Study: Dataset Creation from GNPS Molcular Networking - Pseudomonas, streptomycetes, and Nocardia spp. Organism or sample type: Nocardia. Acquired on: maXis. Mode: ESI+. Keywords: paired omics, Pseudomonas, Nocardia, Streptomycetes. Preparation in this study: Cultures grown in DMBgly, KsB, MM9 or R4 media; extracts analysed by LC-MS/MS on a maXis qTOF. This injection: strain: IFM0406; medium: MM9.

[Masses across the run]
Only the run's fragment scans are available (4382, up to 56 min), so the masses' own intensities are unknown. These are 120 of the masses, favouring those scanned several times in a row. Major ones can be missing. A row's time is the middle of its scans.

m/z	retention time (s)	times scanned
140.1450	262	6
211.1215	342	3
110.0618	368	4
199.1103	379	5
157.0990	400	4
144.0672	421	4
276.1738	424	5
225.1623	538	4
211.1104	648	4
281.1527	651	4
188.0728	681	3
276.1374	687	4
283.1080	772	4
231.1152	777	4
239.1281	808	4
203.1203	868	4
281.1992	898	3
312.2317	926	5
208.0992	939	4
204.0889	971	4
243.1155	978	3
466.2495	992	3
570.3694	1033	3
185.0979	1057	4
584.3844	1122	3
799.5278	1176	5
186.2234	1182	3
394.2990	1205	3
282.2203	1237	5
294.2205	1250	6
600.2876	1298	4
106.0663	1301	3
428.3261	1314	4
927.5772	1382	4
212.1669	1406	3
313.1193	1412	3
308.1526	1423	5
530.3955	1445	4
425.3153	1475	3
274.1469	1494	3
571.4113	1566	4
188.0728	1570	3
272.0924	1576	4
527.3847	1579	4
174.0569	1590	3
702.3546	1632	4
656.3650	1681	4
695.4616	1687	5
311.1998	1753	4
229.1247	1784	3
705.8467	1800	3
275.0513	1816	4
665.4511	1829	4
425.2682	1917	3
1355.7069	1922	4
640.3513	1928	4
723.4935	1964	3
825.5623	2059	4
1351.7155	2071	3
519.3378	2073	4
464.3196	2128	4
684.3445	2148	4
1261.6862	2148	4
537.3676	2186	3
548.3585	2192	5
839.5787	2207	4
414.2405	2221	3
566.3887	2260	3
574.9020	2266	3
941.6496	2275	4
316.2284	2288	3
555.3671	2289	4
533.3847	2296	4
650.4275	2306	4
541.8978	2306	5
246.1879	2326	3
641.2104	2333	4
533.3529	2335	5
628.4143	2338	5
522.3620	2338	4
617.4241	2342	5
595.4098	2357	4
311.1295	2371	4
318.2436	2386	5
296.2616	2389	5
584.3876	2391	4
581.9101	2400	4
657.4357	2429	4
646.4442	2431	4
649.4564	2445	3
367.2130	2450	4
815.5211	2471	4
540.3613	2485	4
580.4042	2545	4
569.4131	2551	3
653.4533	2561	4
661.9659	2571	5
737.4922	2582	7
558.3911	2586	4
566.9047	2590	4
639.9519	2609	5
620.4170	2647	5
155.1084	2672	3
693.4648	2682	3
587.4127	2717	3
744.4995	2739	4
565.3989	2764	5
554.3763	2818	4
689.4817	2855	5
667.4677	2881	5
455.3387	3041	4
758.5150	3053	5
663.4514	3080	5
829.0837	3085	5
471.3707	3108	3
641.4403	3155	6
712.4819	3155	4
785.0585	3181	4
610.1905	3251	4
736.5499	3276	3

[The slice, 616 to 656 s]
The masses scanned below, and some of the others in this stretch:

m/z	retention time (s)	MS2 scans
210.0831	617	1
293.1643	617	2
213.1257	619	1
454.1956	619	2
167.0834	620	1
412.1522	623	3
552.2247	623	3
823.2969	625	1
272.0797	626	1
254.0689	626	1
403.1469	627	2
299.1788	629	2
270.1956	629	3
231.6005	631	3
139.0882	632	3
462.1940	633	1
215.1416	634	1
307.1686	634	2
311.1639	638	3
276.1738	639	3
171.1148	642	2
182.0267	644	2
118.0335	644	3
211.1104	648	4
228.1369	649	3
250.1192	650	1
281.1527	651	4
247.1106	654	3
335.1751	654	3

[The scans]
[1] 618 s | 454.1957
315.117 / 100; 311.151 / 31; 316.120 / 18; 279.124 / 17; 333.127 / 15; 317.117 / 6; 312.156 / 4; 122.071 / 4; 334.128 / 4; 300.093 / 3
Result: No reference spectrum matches. No formula scored well.

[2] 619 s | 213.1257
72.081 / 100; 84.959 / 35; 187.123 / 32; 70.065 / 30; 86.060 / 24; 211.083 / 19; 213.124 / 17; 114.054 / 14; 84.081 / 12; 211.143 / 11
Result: Ion C10H17N2O3+, likely [M+H]+ of C10H16N2O3; structure open. Estimated probability 0.71.
Annotated peaks: 213.124 C10H17N2O3+ precursor; 114.054 C5H8NO2+ loss of C5H9NO; 86.060 C4H8NO+; 84.081 C5H10N+; 72.081 C4H10N+; 70.065 C4H8N+

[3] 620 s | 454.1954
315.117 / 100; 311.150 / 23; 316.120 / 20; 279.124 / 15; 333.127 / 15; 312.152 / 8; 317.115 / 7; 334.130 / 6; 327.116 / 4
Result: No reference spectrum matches. No formula scored well.

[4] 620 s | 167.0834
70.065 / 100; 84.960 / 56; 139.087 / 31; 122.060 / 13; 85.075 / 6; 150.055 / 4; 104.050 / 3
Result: Ion C8H11N2O2+, likely [M+H]+ of C8H10N2O2; structure open. Estimated probability 0.72.
Annotated peaks: 139.087 C7H11N2O+ loss of CO; 122.060 C7H8NO+ loss of CH3NO; 85.075 C4H9N2+ loss of C4H2O2; 70.065 C4H8N+ loss of C4H3NO2
Candidates for C8H10N2O2 [M+H]+, with the chance of each: C=C1NC(=O)C2CCCN2C1=O 0.18; none of these 0.82

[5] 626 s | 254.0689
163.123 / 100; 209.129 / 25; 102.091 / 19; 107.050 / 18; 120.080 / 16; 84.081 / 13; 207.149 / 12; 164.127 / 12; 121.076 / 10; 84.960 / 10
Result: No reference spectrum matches. No formula scored well. Fragments with one fitting formula: 121.076 C7H9N2+, 120.080 C8H10N+, 107.050 C7H7O+, 84.081 C5H10N+. Possible markers: 120.080 (phenylalanine immonium).

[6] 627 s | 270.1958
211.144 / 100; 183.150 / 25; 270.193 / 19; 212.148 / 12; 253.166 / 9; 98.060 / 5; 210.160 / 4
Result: [M+H]+ of C12H23N5O2; a weak lead is cyclo(L-Leu-Arg), CC(C)CC1NC(=O)C(CCCNC(=N)N)NC1=O or something close to it. Estimated probability 0.51.
Annotated peaks: 270.193 C12H24N5O2+ precursor; 253.166 C12H21N4O2+ loss of NH3; 211.144 C11H19N2O2+ loss of CH5N3; 210.160 C11H20N3O+ loss of CH4N2O; 183.150 C10H19N2O+ loss of C2H5N3O; 98.060 C5H8NO+
Candidates for C12H23N5O2 [M+H]+, with the chance of each: cyclo(L-Leu-Arg), CC(C)CC1NC(=O)C(CCCNC(=N)N)NC1=O 0.20; CCC(C)C1NC(=O)C(CCCNC(=N)N)NC1=O (in silico) 0.08; none of these 0.72

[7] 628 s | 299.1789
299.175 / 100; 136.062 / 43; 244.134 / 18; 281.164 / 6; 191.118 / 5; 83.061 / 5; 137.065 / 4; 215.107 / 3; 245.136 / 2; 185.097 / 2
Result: Best ion formula, uncertain: C18H23N2O2+. Estimated probability 0.58.
Annotated peaks: 299.175 C18H23N2O2+ precursor; 281.164 C18H21N2O+ loss of H2O; 244.134 C15H18NO2+ loss of C3H5N; 215.107 C14H15O2+ loss of C4H8N2; 191.118 C11H15N2O+; 185.097 C13H13O+; 136.062 C7H8N2O+•; 83.061 C4H7N2+

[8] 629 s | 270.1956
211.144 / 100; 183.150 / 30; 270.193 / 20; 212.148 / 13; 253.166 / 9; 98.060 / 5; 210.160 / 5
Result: [M+H]+ of C12H23N5O2; a weak lead is cyclo(L-Leu-Arg), CC(C)CC1NC(=O)C(CCCNC(=N)N)NC1=O or something close to it. Estimated probability 0.51.
Annotated peaks: 270.193 C12H24N5O2+ precursor; 253.166 C12H21N4O2+ loss of NH3; 211.144 C11H19N2O2+ loss of CH5N3; 210.160 C11H20N3O+ loss of CH4N2O; 183.150 C10H19N2O+ loss of C2H5N3O; 98.060 C5H8NO+
Candidates for C12H23N5O2 [M+H]+, with the chance of each: cyclo(L-Leu-Arg), CC(C)CC1NC(=O)C(CCCNC(=N)N)NC1=O 0.20; CCC(C)C1NC(=O)C(CCCNC(=N)N)NC1=O (in silico) 0.08; none of these 0.72

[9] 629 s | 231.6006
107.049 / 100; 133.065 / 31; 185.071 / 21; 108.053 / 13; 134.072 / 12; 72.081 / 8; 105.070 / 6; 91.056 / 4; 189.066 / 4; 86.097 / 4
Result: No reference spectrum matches. No formula scored well.

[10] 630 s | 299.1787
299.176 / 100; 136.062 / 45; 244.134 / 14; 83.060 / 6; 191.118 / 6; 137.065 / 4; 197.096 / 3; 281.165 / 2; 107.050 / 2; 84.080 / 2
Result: Best ion formula, uncertain: C18H23N2O2+.

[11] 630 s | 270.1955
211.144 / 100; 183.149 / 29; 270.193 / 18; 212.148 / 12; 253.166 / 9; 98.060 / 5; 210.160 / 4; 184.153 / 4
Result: [M+H]+ of C12H23N5O2; a weak lead is cyclo(L-Leu-Arg), CC(C)CC1NC(=O)C(CCCNC(=N)N)NC1=O or something close to it. Estimated probability 0.51.
Annotated peaks: 270.193 C12H24N5O2+ precursor; 253.166 C12H21N4O2+ loss of NH3; 211.144 C11H19N2O2+ loss of CH5N3; 210.160 C11H20N3O+ loss of CH4N2O; 183.149 C10H19N2O+ loss of C2H5N3O; 98.060 C5H8NO+
Candidates for C12H23N5O2 [M+H]+, with the chance of each: cyclo(L-Leu-Arg), CC(C)CC1NC(=O)C(CCCNC(=N)N)NC1=O 0.20; CCC(C)C1NC(=O)C(CCCNC(=N)N)NC1=O (in silico) 0.08; none of these 0.72

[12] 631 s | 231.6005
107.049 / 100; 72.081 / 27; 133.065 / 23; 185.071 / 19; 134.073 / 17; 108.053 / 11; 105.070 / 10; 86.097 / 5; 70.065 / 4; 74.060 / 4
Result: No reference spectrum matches. No formula scored well.

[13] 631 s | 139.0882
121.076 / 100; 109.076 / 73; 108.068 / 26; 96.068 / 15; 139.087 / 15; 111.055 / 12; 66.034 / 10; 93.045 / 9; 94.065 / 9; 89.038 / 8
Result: Ion C7H11N2O+, likely [M+H]+ of C7H10N2O; structure open. Estimated probability 0.95.
Annotated peaks: 139.087 C7H11N2O+ precursor; 121.076 C7H9N2+ loss of H2O; 111.055 C5H7N2O+ loss of C2H4; 109.076 C6H9N2+ loss of CH2O; 108.068 C6H8N2+•; 94.065 C6H8N+ loss of CH3NO; 93.045 C5H5N2+ loss of C2H6O; 66.034 C4H4N+ loss of C3H7NO
Candidates for C7H10N2O [M+H]+, with the chance of each: 2-(3-methylpyrazin-2-yl)ethanol, Cc1nccnc1CCO 0.15; none of these 0.85

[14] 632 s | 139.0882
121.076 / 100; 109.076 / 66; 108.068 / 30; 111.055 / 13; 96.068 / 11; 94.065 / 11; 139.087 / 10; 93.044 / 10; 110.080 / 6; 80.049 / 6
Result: Ion C7H11N2O+, likely [M+H]+ of C7H10N2O; structure open. Estimated probability 0.94.
Annotated peaks: 139.087 C7H11N2O+ precursor; 121.076 C7H9N2+ loss of H2O; 111.055 C5H7N2O+ loss of C2H4; 109.076 C6H9N2+ loss of CH2O; 108.068 C6H8N2+•; 94.065 C6H8N+ loss of CH3NO; 93.044 C5H5N2+ loss of C2H6O; 80.049 C5H6N+ loss of C2H5NO
Candidates for C7H10N2O [M+H]+, with the chance of each: 2-(3-methylpyrazin-2-yl)ethanol, Cc1nccnc1CCO 0.15; none of these 0.85

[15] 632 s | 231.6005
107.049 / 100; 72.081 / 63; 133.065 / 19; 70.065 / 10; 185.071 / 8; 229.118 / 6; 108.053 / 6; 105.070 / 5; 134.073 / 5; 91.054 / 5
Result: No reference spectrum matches. No formula scored well.

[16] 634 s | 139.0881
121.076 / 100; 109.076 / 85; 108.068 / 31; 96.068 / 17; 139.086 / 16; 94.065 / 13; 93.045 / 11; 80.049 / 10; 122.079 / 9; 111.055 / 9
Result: Ion C7H11N2O+, likely [M+H]+ of C7H10N2O; structure open. Estimated probability 0.95.
Annotated peaks: 139.086 C7H11N2O+ precursor; 121.076 C7H9N2+ loss of H2O; 111.055 C5H7N2O+ loss of C2H4; 109.076 C6H9N2+ loss of CH2O; 108.068 C6H8N2+•; 94.065 C6H8N+ loss of CH3NO; 93.045 C5H5N2+ loss of C2H6O; 80.049 C5H6N+ loss of C2H5NO
Candidates for C7H10N2O [M+H]+, with the chance of each: 2-(3-methylpyrazin-2-yl)ethanol, Cc1nccnc1CCO 0.15; none of these 0.85

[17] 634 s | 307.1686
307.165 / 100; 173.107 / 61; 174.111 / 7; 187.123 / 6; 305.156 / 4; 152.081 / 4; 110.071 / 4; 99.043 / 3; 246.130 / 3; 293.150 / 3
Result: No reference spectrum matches. Candidate ion formulas, none certain: C16H23N2O4+, score 0.19. Fragments with one fitting formula: 173.107 C11H13N2+.

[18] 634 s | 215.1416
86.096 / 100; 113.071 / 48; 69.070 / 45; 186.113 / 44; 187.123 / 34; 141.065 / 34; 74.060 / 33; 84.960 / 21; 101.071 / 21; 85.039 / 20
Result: Ion C10H19N2O3+, likely [M+H]+ of C10H18N2O3; structure open. Estimated probability 0.98.
Annotated peaks: 186.113 C9H16NO3+ loss of CH3N; 141.065 C6H9N2O2+ loss of C4H10O; 113.071 C5H9N2O+; 101.071 C4H9N2O+; 86.096 C5H12N+; 85.039 C3H5N2O+; 74.060 C3H8NO+; 69.070 C5H9+
Candidates for C10H18N2O3 [M+H]+, with the chance of each: 3-butan-2-yl-6-(1-hydroxyethyl)piperazine-2,5-dione, CCC(C)C1NC(=O)C(C(C)O)NC1=O (in silico) 0.13; CC(C)CC1NC(=O)C(C(C)O)NC1=O 0.09; none of these 0.78

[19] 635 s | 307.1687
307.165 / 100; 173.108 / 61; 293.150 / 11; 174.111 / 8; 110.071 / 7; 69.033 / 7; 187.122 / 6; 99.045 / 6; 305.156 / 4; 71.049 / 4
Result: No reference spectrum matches. Candidate ion formulas, none certain: C16H23N2O4+, score 0.47. Fragments with one fitting formula: 99.045 C5H7O2+.

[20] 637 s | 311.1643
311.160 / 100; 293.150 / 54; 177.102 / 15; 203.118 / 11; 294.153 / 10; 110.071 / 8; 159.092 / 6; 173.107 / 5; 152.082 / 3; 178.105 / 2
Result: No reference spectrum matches. Candidate ion formulas, none certain: C15H23N2O5+, score 0.27. Losses from the precursor: H2O to 293.150. Fragments with one fitting formula: 173.107 C11H13N2+.

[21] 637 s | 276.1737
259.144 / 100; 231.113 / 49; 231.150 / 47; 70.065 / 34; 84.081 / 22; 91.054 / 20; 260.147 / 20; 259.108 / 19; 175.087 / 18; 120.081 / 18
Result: Best ion formula, uncertain: C15H22N3O2+. Estimated probability 0.58.
Annotated peaks: 259.144 C15H19N2O2+ loss of NH3; 231.150 C14H19N2O+ loss of CH3NO; 231.113 C13H15N2O2+ loss of C2H7N; 175.087 C10H11N2O+; 120.081 C8H10N+; 91.054 C7H7+; 84.081 C5H10N+; 70.065 C4H8N+
Candidates for C15H21N3O2 [M+H]+, with the chance of each: 3-(4-aminobutyl)-6-benzylpiperazine-2,5-dione, NCCCCC1NC(=O)C(Cc2ccccc2)NC1=O 0.53; none of these 0.47

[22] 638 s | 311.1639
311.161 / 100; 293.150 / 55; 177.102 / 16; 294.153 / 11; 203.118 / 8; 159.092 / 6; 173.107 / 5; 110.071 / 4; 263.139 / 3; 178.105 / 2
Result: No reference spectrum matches. Candidate ion formulas, none certain: C15H23N2O5+, score 0.87. If right, neutral C15H22N2O5, [M+H]+. Assuming C15H23N2O5+: fragments: 293.150 C15H21N2O4+, 263.139 C14H19N2O3+, 203.118 C12H15N2O+, 177.102 C10H13N2O+, 173.107 C11H13N2+, 159.092 C10H11N2+. Losses from the precursor: H2O to 293.150.

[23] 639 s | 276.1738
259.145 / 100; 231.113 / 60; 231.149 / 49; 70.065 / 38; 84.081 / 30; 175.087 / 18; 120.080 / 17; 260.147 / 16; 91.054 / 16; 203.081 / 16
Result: Best ion formula, uncertain: C15H22N3O2+. Estimated probability 0.58.
Annotated peaks: 259.145 C15H19N2O2+ loss of NH3; 231.149 C14H19N2O+ loss of CH3NO; 231.113 C13H15N2O2+ loss of C2H7N; 203.081 C11H11N2O2+ loss of C4H11N; 175.087 C10H11N2O+; 120.080 C8H10N+; 91.054 C7H7+; 84.081 C5H10N+; 70.065 C4H8N+
Candidates for C15H21N3O2 [M+H]+, with the chance of each: 3-(4-aminobutyl)-6-benzylpiperazine-2,5-dione, NCCCCC1NC(=O)C(Cc2ccccc2)NC1=O 0.53; none of these 0.47

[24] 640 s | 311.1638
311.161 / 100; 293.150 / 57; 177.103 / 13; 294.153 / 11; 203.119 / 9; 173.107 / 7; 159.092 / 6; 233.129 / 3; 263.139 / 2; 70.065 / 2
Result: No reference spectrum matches. Candidate ion formulas, none certain: C15H23N2O5+, score 0.90. If right, neutral C15H22N2O5, [M+H]+. Assuming C15H23N2O5+: peaks explained: 293.150 C15H21N2O4+, 263.139 C14H19N2O3+, 233.129 C13H17N2O2+, 203.119 C12H15N2O+, 177.103 C10H13N2O+, 173.107 C11H13N2+, 159.092 C10H11N2+, 70.065 C4H8N+. Losses from the precursor: H2O to 293.150.

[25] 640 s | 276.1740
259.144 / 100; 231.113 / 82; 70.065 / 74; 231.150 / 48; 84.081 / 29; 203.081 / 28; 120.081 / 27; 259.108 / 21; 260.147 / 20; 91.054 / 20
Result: Best ion formula, uncertain: C15H22N3O2+. Estimated probability 0.63.
Annotated peaks: 259.144 C15H19N2O2+ loss of NH3; 231.150 C14H19N2O+ loss of CH3NO; 231.113 C13H15N2O2+ loss of C2H7N; 203.081 C11H11N2O2+ loss of C4H11N; 120.081 C8H10N+; 91.054 C7H7+; 84.081 C5H10N+; 70.065 C4H8N+

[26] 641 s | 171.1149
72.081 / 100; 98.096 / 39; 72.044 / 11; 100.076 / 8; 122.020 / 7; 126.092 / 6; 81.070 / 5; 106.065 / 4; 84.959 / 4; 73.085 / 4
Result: The ion is C8H15N2O2+. Estimated probability 1.00.
Annotated peaks: 126.092 C7H12NO+ loss of CH3NO; 106.065 C7H8N+; 100.076 C5H10NO+ loss of C3H5NO; 98.096 C6H12N+ loss of C2H3NO2; 81.070 C6H9+ loss of C2H6N2O2; 72.081 C4H10N+ loss of C4H5NO2; 72.044 C3H6NO+ loss of C5H9NO

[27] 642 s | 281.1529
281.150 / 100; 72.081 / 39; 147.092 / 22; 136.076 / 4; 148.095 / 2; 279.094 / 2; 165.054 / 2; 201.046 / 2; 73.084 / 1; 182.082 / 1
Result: [M+H]+ of C14H20N2O4; a weak lead is Val-Tyr, CC(C)C(N)C(=O)NC(Cc1ccc(O)cc1)C(=O)O or something close to it. Estimated probability 0.53.
Annotated peaks: 281.150 C14H21N2O4+ precursor; 165.054 C9H9O3+; 147.092 C9H11N2+; 136.076 C8H10NO+; 72.081 C4H10N+
Candidates for C14H20N2O4 [M+H]+, with the chance of each: Val-Tyr, CC(C)C(N)C(=O)NC(Cc1ccc(O)cc1)C(=O)O 0.41; CCCC(N)C(=O)NC(Cc1ccc(O)cc1)C(=O)O 0.06; CC(C)NCC(=O)NC(Cc1ccc(O)cc1)C(=O)O 0.05; CCCNCC(=O)NC(Cc1ccc(O)cc1)C(=O)O 0.04; none of these 0.44

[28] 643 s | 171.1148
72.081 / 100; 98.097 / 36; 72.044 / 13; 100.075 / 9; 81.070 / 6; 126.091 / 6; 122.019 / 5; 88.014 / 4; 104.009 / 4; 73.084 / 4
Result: The ion is C8H15N2O2+. Estimated probability 1.00.
Annotated peaks: 126.091 C7H12NO+ loss of CH3NO; 100.075 C5H10NO+ loss of C3H5NO; 98.097 C6H12N+ loss of C2H3NO2; 81.070 C6H9+ loss of C2H6N2O2; 72.081 C4H10N+ loss of C4H5NO2; 72.044 C3H6NO+ loss of C5H9NO

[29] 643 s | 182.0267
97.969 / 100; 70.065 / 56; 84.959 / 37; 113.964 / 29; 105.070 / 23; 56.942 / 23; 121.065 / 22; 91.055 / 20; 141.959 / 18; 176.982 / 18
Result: Best ion formula, uncertain: C6H9NNaO2S+. Much of the strong signal is not assigned to this ion.

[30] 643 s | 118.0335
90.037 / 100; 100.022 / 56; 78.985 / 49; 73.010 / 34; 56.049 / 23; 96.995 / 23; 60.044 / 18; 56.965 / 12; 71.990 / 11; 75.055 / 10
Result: Ion C4H8NOS+, likely [M+H]+ of C4H7NOS; structure open. Estimated probability 0.96.
Annotated peaks: 100.022 C4H6NS+ loss of H2O; 90.037 C3H8NS+ loss of CO; 73.010 C3H5S+ loss of CH3NO; 71.990 C2H2NS+ loss of C2H6O; 60.044 C2H6NO+ loss of C2H2S; 56.049 C3H6N+ loss of CH2OS

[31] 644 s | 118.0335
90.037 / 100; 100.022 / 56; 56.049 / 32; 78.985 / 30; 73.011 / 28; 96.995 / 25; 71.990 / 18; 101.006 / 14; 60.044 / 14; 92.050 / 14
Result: Ion C4H8NOS+, likely [M+H]+ of C4H7NOS; structure open. Estimated probability 0.97.
Annotated peaks: 101.006 C4H5OS+ loss of NH3; 100.022 C4H6NS+ loss of H2O; 90.037 C3H8NS+ loss of CO; 73.011 C3H5S+ loss of CH3NO; 71.990 C2H2NS+ loss of C2H6O; 60.044 C2H6NO+ loss of C2H2S; 56.049 C3H6N+ loss of CH2OS

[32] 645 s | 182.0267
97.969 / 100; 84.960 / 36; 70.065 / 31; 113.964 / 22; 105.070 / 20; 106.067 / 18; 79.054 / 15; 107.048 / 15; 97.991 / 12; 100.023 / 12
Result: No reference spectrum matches. No formula scored well. Fragments with one fitting formula: 79.054 C6H7+.

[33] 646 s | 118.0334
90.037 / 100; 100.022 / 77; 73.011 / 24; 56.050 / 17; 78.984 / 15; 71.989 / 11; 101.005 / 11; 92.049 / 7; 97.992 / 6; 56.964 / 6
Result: Ion C4H8NOS+, likely [M+H]+ of C4H7NOS; structure open. Estimated probability 0.97.
Annotated peaks: 101.005 C4H5OS+ loss of NH3; 100.022 C4H6NS+ loss of H2O; 90.037 C3H8NS+ loss of CO; 73.011 C3H5S+ loss of CH3NO; 71.989 C2H2NS+ loss of C2H6O; 56.050 C3H6N+ loss of CH2OS

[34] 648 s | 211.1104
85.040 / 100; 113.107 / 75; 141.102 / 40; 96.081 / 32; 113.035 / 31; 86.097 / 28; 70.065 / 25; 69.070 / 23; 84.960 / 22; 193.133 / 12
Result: Best ion formula, uncertain: C10H15N2O3+. Estimated probability 0.81.
Annotated peaks: 141.102 C7H13N2O+ loss of C3H2O2; 113.107 C6H13N2+ loss of C4H2O3; 113.035 C4H5N2O2+ loss of C6H10O; 96.081 C6H10N+; 86.097 C5H12N+; 85.040 C3H5N2O+; 70.065 C4H8N+; 69.070 C5H9+

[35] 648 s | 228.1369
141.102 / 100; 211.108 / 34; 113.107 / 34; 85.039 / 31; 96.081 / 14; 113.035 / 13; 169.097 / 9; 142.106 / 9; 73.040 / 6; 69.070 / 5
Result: Ion C10H18N3O3+, likely [M+H]+ of C10H17N3O3; structure open. Estimated probability 0.97.
Annotated peaks: 211.108 C10H15N2O3+ loss of NH3; 169.097 C8H13N2O2+ loss of C2H5NO; 141.102 C7H13N2O+ loss of C3H5NO2; 113.107 C6H13N2+; 113.035 C4H5N2O2+; 96.081 C6H10N+; 85.039 C3H5N2O+; 73.040 C2H5N2O+; 69.070 C5H9+
Candidates for C10H17N3O3 [M+H]+, with the chance of each: Cordycedipeptide A, CCC(C)C1NC(=O)C(CC(N)=O)NC1=O 0.38; CC(C)CC1NC(=O)C(CC(N)=O)NC1=O 0.18; none of these 0.44

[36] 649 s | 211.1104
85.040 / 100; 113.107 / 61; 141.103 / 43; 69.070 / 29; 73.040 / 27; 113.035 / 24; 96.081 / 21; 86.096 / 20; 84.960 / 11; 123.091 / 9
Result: Comes out with scan 35, and the two masses fit one molecule, C10H17N3O3, as [M+H]+ there and [M+H-NH3]+ here. The ion is then C10H15N2O3+.
Annotated peaks: 141.103 C7H13N2O+ loss of C3H2O2; 123.091 C7H11N2+ loss of C3H4O3; 113.107 C6H13N2+ loss of C4H2O3; 113.035 C4H5N2O2+ loss of C6H10O; 96.081 C6H10N+; 86.096 C5H12N+; 85.040 C3H5N2O+; 73.040 C2H5N2O+; 69.070 C5H9+

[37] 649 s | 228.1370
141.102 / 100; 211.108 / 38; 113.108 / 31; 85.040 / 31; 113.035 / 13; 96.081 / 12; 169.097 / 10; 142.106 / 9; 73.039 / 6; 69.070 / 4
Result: Ion C10H18N3O3+, likely [M+H]+ of C10H17N3O3; structure open. Estimated probability 0.97.
Annotated peaks: 211.108 C10H15N2O3+ loss of NH3; 169.097 C8H13N2O2+ loss of C2H5NO; 141.102 C7H13N2O+ loss of C3H5NO2; 113.108 C6H13N2+; 113.035 C4H5N2O2+; 96.081 C6H10N+; 85.040 C3H5N2O+; 73.039 C2H5N2O+
Candidates for C10H17N3O3 [M+H]+, with the chance of each: Cordycedipeptide A, CCC(C)C1NC(=O)C(CC(N)=O)NC1=O 0.38; CC(C)CC1NC(=O)C(CC(N)=O)NC1=O 0.18; none of these 0.44

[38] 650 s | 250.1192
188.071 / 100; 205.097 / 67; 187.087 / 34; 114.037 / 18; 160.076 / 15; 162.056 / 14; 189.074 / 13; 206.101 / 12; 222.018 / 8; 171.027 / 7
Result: Elutes with scan 35, and the two masses fit one molecule, C10H17N3O3, as [M+H]+ there and [M+Na]+ here. The ion is then C10H17N3NaO3+.

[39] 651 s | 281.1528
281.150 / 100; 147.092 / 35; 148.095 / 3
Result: Ion C14H21N2O4+, likely [M+H]+ of C14H20N2O4; structure open. A better scan would help confirm this. Estimated probability 0.86.
Annotated peaks: 281.150 C14H21N2O4+ precursor; 147.092 C9H11N2+
Candidates for C14H20N2O4 [M+H]+, with the chance of each: Val-Tyr, CC(C)C(N)C(=O)NC(Cc1ccc(O)cc1)C(=O)O 0.33; CCCC(N)C(=O)NC(Cc1ccc(O)cc1)C(=O)O 0.05; CC(C)NCC(=O)NC(Cc1ccc(O)cc1)C(=O)O 0.04; CCCNCC(=O)NC(Cc1ccc(O)cc1)C(=O)O 0.04; none of these 0.54

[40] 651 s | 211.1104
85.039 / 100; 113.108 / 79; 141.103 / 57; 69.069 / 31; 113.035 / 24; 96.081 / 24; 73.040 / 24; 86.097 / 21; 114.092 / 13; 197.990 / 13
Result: Comes out with scan 35, and the two masses fit one molecule, C10H17N3O3, as [M+H]+ there and [M+H-NH3]+ here. That would make the ion C10H15N2O3+.
Annotated peaks: 141.103 C7H13N2O+ loss of C3H2O2; 114.092 C6H12NO+ loss of C4H3NO2; 113.108 C6H13N2+ loss of C4H2O3; 113.035 C4H5N2O2+ loss of C6H10O; 96.081 C6H10N+; 86.097 C5H12N+; 85.039 C3H5N2O+; 73.040 C2H5N2O+; 69.069 C5H9+

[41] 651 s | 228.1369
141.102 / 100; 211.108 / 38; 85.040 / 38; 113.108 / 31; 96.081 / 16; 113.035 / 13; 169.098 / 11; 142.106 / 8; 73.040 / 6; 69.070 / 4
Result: Ion C10H18N3O3+, likely [M+H]+ of C10H17N3O3; structure open. Estimated probability 0.97.
Annotated peaks: 211.108 C10H15N2O3+ loss of NH3; 169.098 C8H13N2O2+ loss of C2H5NO; 141.102 C7H13N2O+ loss of C3H5NO2; 113.108 C6H13N2+; 113.035 C4H5N2O2+; 96.081 C6H10N+; 85.040 C3H5N2O+; 73.040 C2H5N2O+; 69.070 C5H9+
Candidates for C10H17N3O3 [M+H]+, with the chance of each: Cordycedipeptide A, CCC(C)C1NC(=O)C(CC(N)=O)NC1=O 0.38; CC(C)CC1NC(=O)C(CC(N)=O)NC1=O 0.18; none of these 0.44

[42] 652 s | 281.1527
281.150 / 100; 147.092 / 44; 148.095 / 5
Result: Ion C14H21N2O4+, likely [M+H]+ of C14H20N2O4; structure open. A better scan would help confirm this. Estimated probability 0.86.
Annotated peaks: 281.150 C14H21N2O4+ precursor; 147.092 C9H11N2+
Candidates for C14H20N2O4 [M+H]+, with the chance of each: Val-Tyr, CC(C)C(N)C(=O)NC(Cc1ccc(O)cc1)C(=O)O 0.33; CCCC(N)C(=O)NC(Cc1ccc(O)cc1)C(=O)O 0.05; CC(C)NCC(=O)NC(Cc1ccc(O)cc1)C(=O)O 0.04; CCCNCC(=O)NC(Cc1ccc(O)cc1)C(=O)O 0.04; none of these 0.54

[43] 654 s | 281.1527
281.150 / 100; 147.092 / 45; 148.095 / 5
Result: Ion C14H21N2O4+, likely [M+H]+ of C14H20N2O4; structure open. A better scan would help confirm this. Estimated probability 0.84.
Annotated peaks: 281.150 C14H21N2O4+ precursor; 147.092 C9H11N2+
Candidates for C14H20N2O4 [M+H]+, with the chance of each: Val-Tyr, CC(C)C(N)C(=O)NC(Cc1ccc(O)cc1)C(=O)O 0.33; CCCC(N)C(=O)NC(Cc1ccc(O)cc1)C(=O)O 0.05; CC(C)NCC(=O)NC(Cc1ccc(O)cc1)C(=O)O 0.04; CCCNCC(=O)NC(Cc1ccc(O)cc1)C(=O)O 0.04; none of these 0.54

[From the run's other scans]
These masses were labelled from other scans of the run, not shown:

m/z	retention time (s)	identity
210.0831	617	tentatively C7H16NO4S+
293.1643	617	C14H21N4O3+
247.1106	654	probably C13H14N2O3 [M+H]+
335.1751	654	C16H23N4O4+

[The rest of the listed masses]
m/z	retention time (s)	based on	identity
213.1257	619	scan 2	probably C10H16N2O3 [M+H]+
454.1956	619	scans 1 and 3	no label
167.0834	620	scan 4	probably C8H10N2O2 [M+H]+
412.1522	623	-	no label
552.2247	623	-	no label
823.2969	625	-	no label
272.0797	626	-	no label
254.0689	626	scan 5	no label
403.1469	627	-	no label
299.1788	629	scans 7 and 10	tentatively C18H23N2O2+
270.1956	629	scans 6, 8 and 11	tentatively cyclo(L-Leu-Arg) or an isomer, C12H23N5O2 [M+H]+
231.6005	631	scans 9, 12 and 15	no label
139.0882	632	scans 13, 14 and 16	probably C7H10N2O [M+H]+
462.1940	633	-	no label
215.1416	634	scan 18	probably C10H18N2O3 [M+H]+
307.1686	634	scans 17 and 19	no label
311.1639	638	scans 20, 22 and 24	no label
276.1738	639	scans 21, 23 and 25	tentatively C15H22N3O2+
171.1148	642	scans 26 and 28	C8H15N2O2+
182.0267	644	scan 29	tentatively C6H9NNaO2S+ (the spectrum may be mixed)
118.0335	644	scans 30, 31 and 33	probably C4H7NOS [M+H]+
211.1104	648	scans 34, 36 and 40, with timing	probably [M+H-NH3]+ of the molecule that gives 228.1369 (C10H17N3O3)
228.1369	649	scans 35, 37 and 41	probably C10H17N3O3 [M+H]+
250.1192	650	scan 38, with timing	probably [M+Na]+ of the molecule that gives 228.1369 (C10H17N3O3)
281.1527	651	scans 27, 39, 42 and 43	tentatively Val-Tyr or an isomer, C14H20N2O4 [M+H]+

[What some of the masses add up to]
- At 649 s, 3 masses probably come from one molecule, C10H17N3O3: 228.1369 [M+H]+, 250.1192 [M+Na]+ and 211.1104 [M+H-NH3]+.